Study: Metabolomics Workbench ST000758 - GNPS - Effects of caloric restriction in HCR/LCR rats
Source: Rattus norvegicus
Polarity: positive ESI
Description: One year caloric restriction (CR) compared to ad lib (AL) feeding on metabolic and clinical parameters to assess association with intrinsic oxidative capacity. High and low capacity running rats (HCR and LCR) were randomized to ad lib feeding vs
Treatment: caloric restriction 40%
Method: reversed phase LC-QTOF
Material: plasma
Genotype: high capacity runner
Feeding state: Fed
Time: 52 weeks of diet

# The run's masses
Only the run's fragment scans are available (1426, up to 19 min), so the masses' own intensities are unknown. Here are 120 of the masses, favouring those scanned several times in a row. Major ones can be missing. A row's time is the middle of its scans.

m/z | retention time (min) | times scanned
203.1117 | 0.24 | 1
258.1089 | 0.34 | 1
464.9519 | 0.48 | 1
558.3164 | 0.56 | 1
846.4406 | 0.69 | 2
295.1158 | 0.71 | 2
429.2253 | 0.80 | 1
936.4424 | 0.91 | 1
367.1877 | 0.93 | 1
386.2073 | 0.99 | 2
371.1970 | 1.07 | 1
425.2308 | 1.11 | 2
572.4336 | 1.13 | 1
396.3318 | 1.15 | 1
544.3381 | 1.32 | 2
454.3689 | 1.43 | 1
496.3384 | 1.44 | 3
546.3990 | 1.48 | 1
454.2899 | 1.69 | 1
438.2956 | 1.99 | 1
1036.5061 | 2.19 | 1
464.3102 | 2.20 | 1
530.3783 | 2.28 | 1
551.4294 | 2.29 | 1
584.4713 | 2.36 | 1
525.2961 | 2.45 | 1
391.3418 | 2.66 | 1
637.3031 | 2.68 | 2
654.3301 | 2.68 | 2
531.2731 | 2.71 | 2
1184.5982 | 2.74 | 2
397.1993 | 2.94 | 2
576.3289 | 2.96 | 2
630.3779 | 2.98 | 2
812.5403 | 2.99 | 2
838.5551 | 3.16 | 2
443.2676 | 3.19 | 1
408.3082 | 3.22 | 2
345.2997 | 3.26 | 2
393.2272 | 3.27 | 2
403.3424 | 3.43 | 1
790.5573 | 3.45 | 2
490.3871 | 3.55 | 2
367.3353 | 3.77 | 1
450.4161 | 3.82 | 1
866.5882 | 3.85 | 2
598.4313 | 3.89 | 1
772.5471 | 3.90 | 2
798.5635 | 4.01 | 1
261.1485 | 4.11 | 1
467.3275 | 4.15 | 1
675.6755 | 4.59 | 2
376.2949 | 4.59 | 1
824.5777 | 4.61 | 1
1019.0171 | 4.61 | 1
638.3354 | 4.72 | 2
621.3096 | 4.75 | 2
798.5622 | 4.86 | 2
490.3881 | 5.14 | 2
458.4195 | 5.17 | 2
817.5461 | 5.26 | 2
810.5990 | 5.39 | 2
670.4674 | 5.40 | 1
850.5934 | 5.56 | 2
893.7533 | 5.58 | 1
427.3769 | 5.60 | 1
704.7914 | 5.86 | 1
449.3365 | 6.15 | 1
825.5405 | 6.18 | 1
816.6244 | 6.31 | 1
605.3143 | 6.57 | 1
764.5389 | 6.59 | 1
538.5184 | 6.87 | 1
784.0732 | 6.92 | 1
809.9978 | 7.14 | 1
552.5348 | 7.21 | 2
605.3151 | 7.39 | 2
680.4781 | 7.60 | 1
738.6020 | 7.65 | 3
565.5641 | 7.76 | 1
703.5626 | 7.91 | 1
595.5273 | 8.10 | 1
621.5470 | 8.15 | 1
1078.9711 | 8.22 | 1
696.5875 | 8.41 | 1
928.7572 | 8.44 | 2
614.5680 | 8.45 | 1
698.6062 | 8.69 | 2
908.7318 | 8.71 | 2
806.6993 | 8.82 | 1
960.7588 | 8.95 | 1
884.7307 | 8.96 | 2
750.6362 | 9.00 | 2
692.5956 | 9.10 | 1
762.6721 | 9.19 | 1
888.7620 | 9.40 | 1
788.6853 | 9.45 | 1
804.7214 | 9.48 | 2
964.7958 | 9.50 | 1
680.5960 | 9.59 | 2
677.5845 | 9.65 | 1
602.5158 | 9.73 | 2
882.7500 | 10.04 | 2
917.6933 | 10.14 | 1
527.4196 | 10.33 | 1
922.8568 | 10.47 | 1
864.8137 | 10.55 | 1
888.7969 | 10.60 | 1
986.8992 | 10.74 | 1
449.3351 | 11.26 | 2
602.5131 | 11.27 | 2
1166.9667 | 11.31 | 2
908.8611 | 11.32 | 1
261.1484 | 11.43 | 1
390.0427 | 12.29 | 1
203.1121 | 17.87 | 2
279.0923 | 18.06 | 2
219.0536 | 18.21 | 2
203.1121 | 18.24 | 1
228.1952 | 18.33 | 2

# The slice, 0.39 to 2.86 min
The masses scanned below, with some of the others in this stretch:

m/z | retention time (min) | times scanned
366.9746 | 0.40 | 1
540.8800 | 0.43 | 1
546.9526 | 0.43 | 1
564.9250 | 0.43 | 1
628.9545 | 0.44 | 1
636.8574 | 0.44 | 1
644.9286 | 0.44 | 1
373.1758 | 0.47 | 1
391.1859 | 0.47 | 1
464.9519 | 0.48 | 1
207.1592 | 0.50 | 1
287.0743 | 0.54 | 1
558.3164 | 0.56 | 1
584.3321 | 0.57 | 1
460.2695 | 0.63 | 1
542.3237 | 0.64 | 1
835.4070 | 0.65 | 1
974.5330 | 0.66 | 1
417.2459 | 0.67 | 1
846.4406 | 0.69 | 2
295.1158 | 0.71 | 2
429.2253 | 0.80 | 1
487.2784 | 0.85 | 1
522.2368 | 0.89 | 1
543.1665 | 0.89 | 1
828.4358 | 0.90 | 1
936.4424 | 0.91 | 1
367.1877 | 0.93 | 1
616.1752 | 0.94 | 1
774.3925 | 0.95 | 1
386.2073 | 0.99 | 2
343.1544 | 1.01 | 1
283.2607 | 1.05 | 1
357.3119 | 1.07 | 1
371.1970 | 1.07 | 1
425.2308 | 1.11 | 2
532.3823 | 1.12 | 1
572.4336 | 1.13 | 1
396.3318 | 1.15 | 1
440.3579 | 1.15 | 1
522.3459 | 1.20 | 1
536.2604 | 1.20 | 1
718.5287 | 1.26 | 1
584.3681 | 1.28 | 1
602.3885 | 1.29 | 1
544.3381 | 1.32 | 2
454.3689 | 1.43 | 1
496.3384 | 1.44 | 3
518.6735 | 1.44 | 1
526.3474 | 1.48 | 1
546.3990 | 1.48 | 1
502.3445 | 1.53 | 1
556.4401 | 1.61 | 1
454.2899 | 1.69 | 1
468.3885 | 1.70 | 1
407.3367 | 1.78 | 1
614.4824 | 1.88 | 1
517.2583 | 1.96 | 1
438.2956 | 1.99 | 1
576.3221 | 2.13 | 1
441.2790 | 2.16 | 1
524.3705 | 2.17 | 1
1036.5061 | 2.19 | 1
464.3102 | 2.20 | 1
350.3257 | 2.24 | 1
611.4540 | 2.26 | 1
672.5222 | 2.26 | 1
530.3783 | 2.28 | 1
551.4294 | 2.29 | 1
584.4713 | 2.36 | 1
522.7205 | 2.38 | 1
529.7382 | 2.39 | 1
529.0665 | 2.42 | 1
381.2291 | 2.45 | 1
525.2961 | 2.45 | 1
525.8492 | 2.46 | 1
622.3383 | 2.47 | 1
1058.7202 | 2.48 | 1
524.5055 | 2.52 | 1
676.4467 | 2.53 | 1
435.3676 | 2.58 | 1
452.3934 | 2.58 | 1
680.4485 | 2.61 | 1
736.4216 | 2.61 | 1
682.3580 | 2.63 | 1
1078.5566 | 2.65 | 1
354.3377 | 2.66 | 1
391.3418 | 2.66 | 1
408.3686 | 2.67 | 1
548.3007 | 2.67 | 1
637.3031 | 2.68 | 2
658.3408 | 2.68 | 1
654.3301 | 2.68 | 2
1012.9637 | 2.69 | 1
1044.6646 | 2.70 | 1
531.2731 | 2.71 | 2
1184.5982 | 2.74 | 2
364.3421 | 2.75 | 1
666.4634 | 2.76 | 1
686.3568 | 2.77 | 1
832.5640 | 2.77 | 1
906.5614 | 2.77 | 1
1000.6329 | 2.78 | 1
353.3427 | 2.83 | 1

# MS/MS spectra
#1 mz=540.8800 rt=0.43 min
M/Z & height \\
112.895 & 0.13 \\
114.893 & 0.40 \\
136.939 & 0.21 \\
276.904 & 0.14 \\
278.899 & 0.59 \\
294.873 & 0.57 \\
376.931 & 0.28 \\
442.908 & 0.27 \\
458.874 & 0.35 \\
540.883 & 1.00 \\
Reads as inorganic or metal-containing ion.

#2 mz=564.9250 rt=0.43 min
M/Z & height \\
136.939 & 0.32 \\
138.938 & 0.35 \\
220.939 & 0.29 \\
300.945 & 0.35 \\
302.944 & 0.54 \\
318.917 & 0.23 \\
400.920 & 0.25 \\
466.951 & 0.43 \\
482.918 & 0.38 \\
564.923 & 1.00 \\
Reads as inorganic or metal-containing ion.

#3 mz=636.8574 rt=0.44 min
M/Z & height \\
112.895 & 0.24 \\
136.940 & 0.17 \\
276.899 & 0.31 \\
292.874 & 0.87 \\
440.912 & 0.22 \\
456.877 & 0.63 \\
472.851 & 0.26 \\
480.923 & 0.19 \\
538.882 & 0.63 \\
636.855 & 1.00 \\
Reads as inorganic or metal-containing ion.

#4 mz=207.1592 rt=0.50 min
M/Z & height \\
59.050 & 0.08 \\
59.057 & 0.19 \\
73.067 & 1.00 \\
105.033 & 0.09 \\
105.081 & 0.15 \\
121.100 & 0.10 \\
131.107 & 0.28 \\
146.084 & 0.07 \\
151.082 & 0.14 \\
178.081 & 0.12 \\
Likely formula C10H22O4 ([M+H]+, ion C10H23O4+).

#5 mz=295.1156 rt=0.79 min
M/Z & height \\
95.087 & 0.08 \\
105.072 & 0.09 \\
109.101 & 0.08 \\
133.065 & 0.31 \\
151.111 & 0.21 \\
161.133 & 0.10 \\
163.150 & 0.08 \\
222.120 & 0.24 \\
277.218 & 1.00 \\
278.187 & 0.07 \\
Precursor loses C6H10O5 to 133.065. Low-mass fragments fit 109.101 C8H13+.

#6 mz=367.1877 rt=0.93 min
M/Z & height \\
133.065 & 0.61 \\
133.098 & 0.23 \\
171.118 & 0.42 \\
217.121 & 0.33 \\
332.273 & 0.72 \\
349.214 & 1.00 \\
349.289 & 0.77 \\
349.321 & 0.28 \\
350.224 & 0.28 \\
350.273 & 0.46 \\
No annotation.

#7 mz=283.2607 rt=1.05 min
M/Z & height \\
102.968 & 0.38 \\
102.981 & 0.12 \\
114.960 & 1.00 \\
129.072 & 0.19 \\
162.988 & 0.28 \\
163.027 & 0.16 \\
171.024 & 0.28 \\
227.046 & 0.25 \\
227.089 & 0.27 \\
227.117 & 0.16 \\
Best ion formula, uncertain: C18H35O2+. Some main peaks are unassigned, so the spectrum may be mixed.

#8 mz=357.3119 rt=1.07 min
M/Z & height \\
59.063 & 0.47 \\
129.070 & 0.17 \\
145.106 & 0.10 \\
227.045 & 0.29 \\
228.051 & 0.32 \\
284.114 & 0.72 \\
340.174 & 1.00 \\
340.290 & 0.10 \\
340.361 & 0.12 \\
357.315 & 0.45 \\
Best ion formula, uncertain: C20H41N2O3+. This ion alone may not settle the call. Some main peaks are unassigned, so the spectrum may be mixed.

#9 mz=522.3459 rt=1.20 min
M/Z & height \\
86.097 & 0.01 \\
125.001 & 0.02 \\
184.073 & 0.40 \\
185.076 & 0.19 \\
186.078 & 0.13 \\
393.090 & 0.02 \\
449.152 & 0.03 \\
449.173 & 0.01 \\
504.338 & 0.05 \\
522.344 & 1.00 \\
A weak lead: LPC 18:2, C26H50NO7P, [M+H]+. What was isolated is the M+2 isotope of that ion.

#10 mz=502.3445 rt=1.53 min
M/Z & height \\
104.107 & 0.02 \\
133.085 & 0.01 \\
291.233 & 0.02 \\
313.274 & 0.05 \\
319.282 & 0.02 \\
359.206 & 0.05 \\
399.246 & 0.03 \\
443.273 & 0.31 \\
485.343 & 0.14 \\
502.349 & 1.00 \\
Precursor loses C3H9N to 443.273. Low-mass fragments fit 104.107 C5H14NO+.

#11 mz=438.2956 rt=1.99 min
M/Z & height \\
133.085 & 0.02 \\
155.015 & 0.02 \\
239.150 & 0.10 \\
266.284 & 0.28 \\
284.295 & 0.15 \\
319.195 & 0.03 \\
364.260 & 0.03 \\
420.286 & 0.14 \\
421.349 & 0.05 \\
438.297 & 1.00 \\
Level 3: C21H44NO6P | [M+H]+ | LPE O-16:1 or isomer. Double-bond position and branching are not determined.
Peak assignments: 266.284: C18H36N+; 284.295: C18H38NO+; 364.260: C18H39NO4P+; 420.286: C21H43NO5P+; 438.297: precursor

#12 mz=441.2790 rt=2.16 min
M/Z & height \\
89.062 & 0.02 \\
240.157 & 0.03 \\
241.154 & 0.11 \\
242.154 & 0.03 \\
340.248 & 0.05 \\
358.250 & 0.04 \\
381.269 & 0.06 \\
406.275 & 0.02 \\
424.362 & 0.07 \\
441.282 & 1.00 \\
Composition C22H42NaO7+; not identified further. This ion alone may not settle the call.

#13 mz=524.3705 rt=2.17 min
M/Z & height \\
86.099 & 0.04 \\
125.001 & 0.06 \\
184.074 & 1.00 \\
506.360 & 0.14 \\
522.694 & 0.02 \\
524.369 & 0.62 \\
Composition C26H55NO7P+; not identified further. Class: Glycerophospholipids.
Peak assignments: 125.001: C2H6O4P+; 184.074: C5H15NO4P+; 506.360: C26H53NO6P+; 524.369: precursor

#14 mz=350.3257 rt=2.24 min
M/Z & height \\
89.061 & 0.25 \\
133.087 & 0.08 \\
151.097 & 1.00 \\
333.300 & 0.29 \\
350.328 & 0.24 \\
Tentatively 2-[2-(2-tridecoxyethoxy)ethoxy]ethanol, CCCCCCCCCCCCCOCCOCCOCCO or a related isomer (C19H40O4, [M+NH4]+). Class: Organooxygen compounds.
Peak assignments: 151.097: C6H15O4+; 333.300: C19H41O4+; 350.328: precursor

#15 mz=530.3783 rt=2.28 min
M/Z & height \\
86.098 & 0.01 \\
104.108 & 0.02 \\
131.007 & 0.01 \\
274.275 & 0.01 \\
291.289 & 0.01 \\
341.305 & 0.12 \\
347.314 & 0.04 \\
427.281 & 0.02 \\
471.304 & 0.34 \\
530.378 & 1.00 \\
Low-mass fragments fit 104.108 C5H14NO+. Tentative formulas, best first: C27H52N3O7+ 0.26.

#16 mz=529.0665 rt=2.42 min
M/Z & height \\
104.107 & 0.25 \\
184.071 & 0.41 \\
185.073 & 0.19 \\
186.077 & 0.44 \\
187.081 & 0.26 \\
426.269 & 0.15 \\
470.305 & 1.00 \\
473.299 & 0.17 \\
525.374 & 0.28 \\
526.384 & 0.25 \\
Low-mass fragments fit 104.107 C5H14NO+. Often a marker: 104.107 (choline); isomers are possible.

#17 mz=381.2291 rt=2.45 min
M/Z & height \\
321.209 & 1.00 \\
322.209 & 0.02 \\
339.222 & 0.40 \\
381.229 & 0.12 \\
Precursor loses C2H2O to 339.222, C2H4O2 to 321.209.

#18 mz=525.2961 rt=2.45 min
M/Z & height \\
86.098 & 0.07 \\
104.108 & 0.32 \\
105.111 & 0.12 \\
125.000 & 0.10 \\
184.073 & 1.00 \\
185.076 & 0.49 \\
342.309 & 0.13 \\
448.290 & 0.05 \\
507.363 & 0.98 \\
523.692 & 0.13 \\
Low-mass fragments fit 104.108 C5H14NO+, 86.098 C5H12N+. Often a marker: 104.108 (choline); isomers are possible.

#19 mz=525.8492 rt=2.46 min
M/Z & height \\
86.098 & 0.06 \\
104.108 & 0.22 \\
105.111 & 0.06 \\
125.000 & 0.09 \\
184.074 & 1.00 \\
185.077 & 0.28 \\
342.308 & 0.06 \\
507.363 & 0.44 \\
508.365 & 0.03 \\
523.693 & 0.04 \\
Low-mass fragments fit 104.108 C5H14NO+, 86.098 C5H12N+. Often a marker: 104.108 (choline); isomers are possible.

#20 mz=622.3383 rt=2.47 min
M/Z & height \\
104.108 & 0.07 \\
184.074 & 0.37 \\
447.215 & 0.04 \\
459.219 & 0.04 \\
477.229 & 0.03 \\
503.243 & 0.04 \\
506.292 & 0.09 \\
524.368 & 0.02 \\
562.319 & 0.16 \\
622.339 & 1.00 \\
Precursor loses C2H4O2 to 562.319. Low-mass fragments fit 104.108 C5H14NO+. Often a marker: 104.108 (choline); isomers are possible.

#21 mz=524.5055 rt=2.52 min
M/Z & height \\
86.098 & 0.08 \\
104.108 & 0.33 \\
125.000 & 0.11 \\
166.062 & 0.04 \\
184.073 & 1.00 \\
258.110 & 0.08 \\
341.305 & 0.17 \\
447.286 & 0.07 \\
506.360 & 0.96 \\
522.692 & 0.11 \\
Low-mass fragments fit 104.108 C5H14NO+, 86.098 C5H12N+. Often a marker: 104.108 (choline); isomers are possible.

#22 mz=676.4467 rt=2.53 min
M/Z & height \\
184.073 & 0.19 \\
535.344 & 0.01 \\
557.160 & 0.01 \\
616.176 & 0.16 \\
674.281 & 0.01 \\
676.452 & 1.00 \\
A weak lead: PS O-29:2, C35H66NO9P, [M+H]+. A better scan would help confirm this.
Peak assignments: 184.073: C5H15NO4P+; 676.452: precursor

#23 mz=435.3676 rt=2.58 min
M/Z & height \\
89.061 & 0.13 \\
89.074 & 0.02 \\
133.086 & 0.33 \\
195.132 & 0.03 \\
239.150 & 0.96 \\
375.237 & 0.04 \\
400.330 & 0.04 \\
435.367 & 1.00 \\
Likely formula C24H50O6 ([M+H]+, ion C24H51O6+).
Ranked candidates for C24H50O6 [M+H]+: CCCCCCCCCCCCCCOCCOCCOCCOCCOCCO: 0.44; CCCCCCCCCCCCC(C)OCCOCCOCCOCCOCCO (in silico): 0.05; other: 0.51
Peak assignments: 239.150: C10H23O6+; 435.367: precursor

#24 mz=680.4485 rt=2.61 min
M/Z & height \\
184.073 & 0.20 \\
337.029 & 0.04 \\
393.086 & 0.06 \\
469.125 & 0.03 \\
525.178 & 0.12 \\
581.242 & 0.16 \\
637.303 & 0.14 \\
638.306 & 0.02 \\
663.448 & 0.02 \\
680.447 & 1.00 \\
Best ion formula, uncertain: C34H67NO10P+. A better scan would help confirm this.

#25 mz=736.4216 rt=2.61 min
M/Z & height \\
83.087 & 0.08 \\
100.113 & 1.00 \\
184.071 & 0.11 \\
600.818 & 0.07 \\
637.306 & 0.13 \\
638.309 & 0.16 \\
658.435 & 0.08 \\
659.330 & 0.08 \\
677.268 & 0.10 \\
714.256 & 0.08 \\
Low-mass fragments fit 100.113 C6H14N+, 83.087 C6H11+.

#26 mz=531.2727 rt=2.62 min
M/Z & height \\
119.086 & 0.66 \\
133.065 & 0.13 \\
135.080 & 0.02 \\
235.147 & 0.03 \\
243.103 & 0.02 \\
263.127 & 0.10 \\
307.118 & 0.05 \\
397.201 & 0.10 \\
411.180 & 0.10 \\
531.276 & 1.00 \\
Best ion formula, uncertain: C33H39O6+. This ion alone may not settle the call.
Peak assignments: 119.086: C9H11+; 133.065: C9H9O+; 235.147: C18H19+; 263.127: C15H19O4+; 307.118: C16H19O6+; 397.201: C24H29O5+; 411.180: C24H27O6+; 531.276: precursor

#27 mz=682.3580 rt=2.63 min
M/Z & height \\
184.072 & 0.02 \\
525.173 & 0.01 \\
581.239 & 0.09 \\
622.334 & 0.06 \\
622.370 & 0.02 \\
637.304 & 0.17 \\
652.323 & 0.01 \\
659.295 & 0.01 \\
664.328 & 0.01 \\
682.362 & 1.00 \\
Precursor loses C2H7N to 637.304. Tentative formulas, best first: C38H52NO10+ 0.10.

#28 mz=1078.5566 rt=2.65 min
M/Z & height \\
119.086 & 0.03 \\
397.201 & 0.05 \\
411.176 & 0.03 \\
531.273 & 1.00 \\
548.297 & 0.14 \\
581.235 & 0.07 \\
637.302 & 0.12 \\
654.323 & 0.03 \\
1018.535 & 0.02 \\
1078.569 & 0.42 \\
Best ion formula, uncertain: C66H80NO12+. This ion alone may not settle the call. Some main peaks are unassigned, so the spectrum may be mixed.

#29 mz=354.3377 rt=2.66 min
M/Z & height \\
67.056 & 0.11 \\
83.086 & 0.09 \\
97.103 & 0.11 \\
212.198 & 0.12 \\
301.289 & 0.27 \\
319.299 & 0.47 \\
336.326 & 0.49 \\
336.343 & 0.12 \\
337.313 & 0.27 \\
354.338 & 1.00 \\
Composition C22H44NO2+; not identified further.
Peak assignments: 83.086: C6H11+; 97.103: C7H13+; 301.289: C22H37+; 319.299: C22H39O+; 336.326: C22H42NO+; 337.313: C22H41O2+; 354.338: precursor

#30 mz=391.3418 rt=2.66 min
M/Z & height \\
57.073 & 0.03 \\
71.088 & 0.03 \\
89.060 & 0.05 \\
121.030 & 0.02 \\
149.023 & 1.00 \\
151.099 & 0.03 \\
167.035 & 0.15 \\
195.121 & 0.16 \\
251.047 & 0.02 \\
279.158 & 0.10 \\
Composition C22H47O5+; not identified further. This ion alone may not settle the call.

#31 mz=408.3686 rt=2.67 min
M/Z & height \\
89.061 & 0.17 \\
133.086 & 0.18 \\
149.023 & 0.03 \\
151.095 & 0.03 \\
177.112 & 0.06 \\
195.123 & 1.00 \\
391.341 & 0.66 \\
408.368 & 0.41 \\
Tentatively 2-[2-[2-(2-tetradecoxyethoxy)ethoxy]ethoxy]ethanol, CCCCCCCCCCCCCCOCCOCCOCCOCCO or a related isomer (C22H46O5, [M+NH4]+). Class: Organooxygen compounds.
Peak assignments: 195.123: C8H19O5+; 391.341: C22H47O5+; 408.368: precursor

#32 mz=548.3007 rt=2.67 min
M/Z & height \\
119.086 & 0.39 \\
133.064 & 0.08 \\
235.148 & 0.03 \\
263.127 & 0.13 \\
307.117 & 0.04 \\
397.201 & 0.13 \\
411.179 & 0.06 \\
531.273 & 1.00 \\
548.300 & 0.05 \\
Likely formula C33H38O6 ([M+NH4]+, ion C33H42NO6+).
Peak assignments: 119.086: C9H11+; 133.064: C9H9O+; 263.127: C15H19O4+; 307.117: C16H19O6+; 397.201: C24H29O5+; 411.179: C24H27O6+; 531.273: C33H39O6+; 548.300: precursor

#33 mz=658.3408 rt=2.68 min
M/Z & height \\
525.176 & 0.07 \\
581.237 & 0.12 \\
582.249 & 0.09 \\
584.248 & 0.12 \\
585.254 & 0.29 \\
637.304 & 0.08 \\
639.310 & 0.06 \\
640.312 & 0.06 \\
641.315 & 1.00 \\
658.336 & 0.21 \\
Precursor loses NH3 to 641.315.

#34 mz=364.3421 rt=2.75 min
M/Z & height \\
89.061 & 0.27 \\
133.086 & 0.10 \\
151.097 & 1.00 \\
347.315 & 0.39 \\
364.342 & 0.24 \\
Likely 2-[2-(2-tetradecoxyethoxy)ethoxy]ethanol, CCCCCCCCCCCCCCOCCOCCOCCO or a close isomer (C20H42O4, [M+NH4]+). Class: Organooxygen compounds.
Peak assignments: 151.097: C6H15O4+; 347.315: C20H43O4+; 364.342: precursor

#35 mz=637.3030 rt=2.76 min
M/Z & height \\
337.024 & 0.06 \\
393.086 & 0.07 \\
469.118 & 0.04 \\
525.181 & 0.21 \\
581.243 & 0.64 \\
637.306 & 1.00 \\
Best ion formula, uncertain: C33H51O8P2+. This ion alone may not settle the call.
Peak assignments: 393.086: C15H23O8P2+; 469.118: C21H27O8P2+; 525.181: C25H35O8P2+; 581.243: C29H43O8P2+; 637.306: precursor

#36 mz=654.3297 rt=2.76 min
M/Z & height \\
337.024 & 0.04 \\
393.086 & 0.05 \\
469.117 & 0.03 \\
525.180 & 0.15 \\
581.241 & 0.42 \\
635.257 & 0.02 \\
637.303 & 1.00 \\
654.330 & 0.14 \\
Tentatively CC(C)(C)c1ccc(OP2(=O)OCC3(CO2)COP(=O)(Oc2ccc(C(C)(C)C)cc2C(C)(C)C)OC3)c(C(C)(C)C)c1 (C33H50O8P2, [M+NH4]+).
Ranked candidates for C33H50O8P2 [M+NH4]+: CC(C)(C)c1ccc(OP2(=O)OCC3(CO2)COP(=O)(Oc2ccc(C(C)(C)C)cc2C(C)(C)C)OC3)c(C(C)(C)C)c1: 0.63; other: 0.37
Peak assignments: 393.086: C15H23O8P2+; 525.180: C25H35O8P2+; 581.241: C29H43O8P2+; 637.303: C33H51O8P2+; 654.330: precursor

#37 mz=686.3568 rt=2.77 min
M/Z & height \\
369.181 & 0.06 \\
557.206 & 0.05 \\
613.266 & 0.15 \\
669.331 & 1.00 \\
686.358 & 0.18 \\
Precursor loses NH3 to 669.331. Tentative formulas, best first: C30H56NO16+ 0.35; C43H48N3O5+ 0.24.

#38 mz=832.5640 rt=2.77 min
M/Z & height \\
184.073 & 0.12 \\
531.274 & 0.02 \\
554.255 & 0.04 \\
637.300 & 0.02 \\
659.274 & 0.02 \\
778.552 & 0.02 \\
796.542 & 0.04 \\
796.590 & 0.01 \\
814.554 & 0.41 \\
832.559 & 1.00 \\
Precursor loses H2O to 814.554, 2 H2O to 796.542.

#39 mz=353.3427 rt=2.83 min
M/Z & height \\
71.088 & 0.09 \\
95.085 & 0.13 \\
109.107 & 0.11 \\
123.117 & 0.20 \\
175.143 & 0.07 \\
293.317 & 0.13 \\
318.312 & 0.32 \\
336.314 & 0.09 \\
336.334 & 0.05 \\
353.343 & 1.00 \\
Low-mass fragments fit 123.117 C9H15+, 95.085 C7H11+.

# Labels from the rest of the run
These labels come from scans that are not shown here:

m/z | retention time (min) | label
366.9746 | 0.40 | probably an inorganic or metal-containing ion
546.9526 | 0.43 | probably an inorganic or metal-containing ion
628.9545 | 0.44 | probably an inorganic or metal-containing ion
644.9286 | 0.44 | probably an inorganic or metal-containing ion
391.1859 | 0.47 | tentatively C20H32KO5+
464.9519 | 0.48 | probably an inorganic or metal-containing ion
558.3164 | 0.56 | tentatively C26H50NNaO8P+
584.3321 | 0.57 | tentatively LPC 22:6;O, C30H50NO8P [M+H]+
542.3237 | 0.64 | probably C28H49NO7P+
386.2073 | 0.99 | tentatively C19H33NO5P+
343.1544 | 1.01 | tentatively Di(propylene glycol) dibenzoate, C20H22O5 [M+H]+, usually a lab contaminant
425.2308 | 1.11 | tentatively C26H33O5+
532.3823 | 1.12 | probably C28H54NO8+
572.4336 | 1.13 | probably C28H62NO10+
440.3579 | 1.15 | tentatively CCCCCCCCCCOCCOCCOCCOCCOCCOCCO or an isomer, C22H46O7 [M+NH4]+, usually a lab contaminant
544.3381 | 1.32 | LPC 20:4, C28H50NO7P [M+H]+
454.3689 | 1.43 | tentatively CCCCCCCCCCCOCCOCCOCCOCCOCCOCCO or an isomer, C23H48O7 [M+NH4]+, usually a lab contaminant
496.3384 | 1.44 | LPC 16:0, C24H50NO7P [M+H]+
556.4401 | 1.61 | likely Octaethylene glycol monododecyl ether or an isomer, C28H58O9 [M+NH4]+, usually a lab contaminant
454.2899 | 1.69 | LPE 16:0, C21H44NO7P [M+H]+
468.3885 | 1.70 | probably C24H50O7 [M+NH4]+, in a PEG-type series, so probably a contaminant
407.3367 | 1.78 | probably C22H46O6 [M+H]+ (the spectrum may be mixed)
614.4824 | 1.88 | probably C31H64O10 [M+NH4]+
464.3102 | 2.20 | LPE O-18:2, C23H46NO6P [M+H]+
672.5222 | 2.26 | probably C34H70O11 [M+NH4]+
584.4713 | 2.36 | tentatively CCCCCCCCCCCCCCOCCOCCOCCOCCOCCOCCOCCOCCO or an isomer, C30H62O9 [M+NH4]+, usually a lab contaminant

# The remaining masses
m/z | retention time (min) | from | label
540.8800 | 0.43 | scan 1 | probably an inorganic or metal-containing ion
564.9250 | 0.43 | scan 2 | probably an inorganic or metal-containing ion
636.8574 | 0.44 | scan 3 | probably an inorganic or metal-containing ion
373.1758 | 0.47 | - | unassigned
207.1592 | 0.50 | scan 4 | probably C10H22O4 [M+H]+
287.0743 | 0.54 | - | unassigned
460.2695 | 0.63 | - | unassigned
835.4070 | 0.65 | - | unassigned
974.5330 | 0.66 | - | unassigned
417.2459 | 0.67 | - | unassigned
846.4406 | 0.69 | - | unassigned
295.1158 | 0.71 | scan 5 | unassigned
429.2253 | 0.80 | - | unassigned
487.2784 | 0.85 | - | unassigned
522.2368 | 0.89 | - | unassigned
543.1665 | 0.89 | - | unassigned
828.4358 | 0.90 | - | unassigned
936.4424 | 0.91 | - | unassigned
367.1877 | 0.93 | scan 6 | unassigned
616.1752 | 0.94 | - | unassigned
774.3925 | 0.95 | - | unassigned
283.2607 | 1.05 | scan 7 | tentatively C18H35O2+ (the spectrum may be mixed)
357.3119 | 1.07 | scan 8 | tentatively C20H41N2O3+ (the spectrum may be mixed)
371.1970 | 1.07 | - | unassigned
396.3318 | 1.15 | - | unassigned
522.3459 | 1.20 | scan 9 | perhaps an isotope peak of C26H51NO7P+
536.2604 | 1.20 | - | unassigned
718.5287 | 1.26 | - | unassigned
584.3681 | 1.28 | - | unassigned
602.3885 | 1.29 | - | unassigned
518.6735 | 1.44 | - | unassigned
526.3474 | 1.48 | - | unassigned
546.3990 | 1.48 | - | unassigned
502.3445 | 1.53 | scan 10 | unassigned
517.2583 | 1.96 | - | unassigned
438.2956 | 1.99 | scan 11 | tentatively LPE O-16:1 or an isomer, C21H44NO6P [M+H]+
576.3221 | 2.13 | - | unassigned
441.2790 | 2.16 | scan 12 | probably C22H42NaO7+
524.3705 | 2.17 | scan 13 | C26H55NO7P+
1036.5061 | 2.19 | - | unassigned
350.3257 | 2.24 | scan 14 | tentatively 2-[2-(2-tridecoxyethoxy)ethoxy]ethanol or an isomer, C19H40O4 [M+NH4]+, usually a lab contaminant
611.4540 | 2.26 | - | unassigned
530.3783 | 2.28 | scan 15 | unassigned
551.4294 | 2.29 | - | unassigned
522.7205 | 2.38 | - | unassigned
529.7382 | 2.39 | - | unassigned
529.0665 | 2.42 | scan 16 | unassigned
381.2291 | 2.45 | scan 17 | unassigned
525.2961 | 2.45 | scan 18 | unassigned
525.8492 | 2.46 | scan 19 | unassigned
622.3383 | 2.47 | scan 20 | unassigned
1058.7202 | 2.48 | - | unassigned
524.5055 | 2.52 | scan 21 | unassigned
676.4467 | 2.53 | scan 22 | tentatively PS O-29:2, C35H66NO9P [M+H]+
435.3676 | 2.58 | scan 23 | probably C24H50O6 [M+H]+
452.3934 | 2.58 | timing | probably [M+NH4]+ of the molecule that gives 435.3676 (C24H50O6)
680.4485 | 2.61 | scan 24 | tentatively C34H67NO10P+
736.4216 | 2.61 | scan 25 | unassigned
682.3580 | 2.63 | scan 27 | unassigned
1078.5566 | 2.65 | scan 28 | tentatively C66H80NO12+ (the spectrum may be mixed)
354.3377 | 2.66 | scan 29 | C22H44NO2+
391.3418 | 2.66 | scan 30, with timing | probably [M+H]+ of the molecule that gives 408.3686 (C22H46O5), usually a lab contaminant
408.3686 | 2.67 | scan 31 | tentatively 2-[2-[2-(2-tetradecoxyethoxy)ethoxy]ethoxy]ethanol or an isomer, C22H46O5 [M+NH4]+, usually a lab contaminant
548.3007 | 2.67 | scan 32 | probably C33H38O6 [M+NH4]+
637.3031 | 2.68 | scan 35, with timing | probably [M+H]+ of the molecule that gives 654.3301 (C33H50O8P2), usually a lab contaminant
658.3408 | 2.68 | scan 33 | unassigned
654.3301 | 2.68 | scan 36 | tentatively CC(C)(C)c1ccc(OP2(=O)OCC3(CO2)COP(=O)(Oc2ccc(C(C)(C)C)cc2C(C)(C)C)OC3)c(C(C)(C)C)c1, C33H50O8P2 [M+NH4]+, usually a lab contaminant
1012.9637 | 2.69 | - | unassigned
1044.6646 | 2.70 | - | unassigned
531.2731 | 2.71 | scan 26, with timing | probably [M+H]+ of the molecule that gives 548.3007 (C33H38O6)
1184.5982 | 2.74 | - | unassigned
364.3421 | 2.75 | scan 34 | likely 2-[2-(2-tetradecoxyethoxy)ethoxy]ethanol or an isomer, C20H42O4 [M+NH4]+, usually a lab contaminant
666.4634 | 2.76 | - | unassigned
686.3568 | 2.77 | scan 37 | unassigned
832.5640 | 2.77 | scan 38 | unassigned
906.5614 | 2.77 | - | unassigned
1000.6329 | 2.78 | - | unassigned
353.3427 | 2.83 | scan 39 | unassigned

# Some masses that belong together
- At 2.58 min, 2 masses probably come from one molecule, C24H50O6: 435.3676 [M+H]+ and 452.3934 [M+NH4]+.
- At 2.67 min, 2 masses probably come from one molecule, tentatively 2-[2-[2-(2-tetradecoxyethoxy)ethoxy]ethoxy]ethanol or an isomer (C22H46O5), usually a lab contaminant: 408.3686 [M+NH4]+ and 391.3418 [M+H]+.
- At 2.67 min, 2 masses probably come from one molecule, C33H38O6: 548.3007 [M+NH4]+ and 531.2731 [M+H]+.
- At 2.68 min, 2 masses probably come from one molecule, tentatively CC(C)(C)c1ccc(OP2(=O)OCC3(CO2)COP(=O)(Oc2ccc(C(C)(C)C)cc2C(C)(C)C)OC3)c(C(C)(C)C)c1 (C33H50O8P2), usually a lab contaminant: 654.3301 [M+NH4]+ and 637.3031 [M+H]+.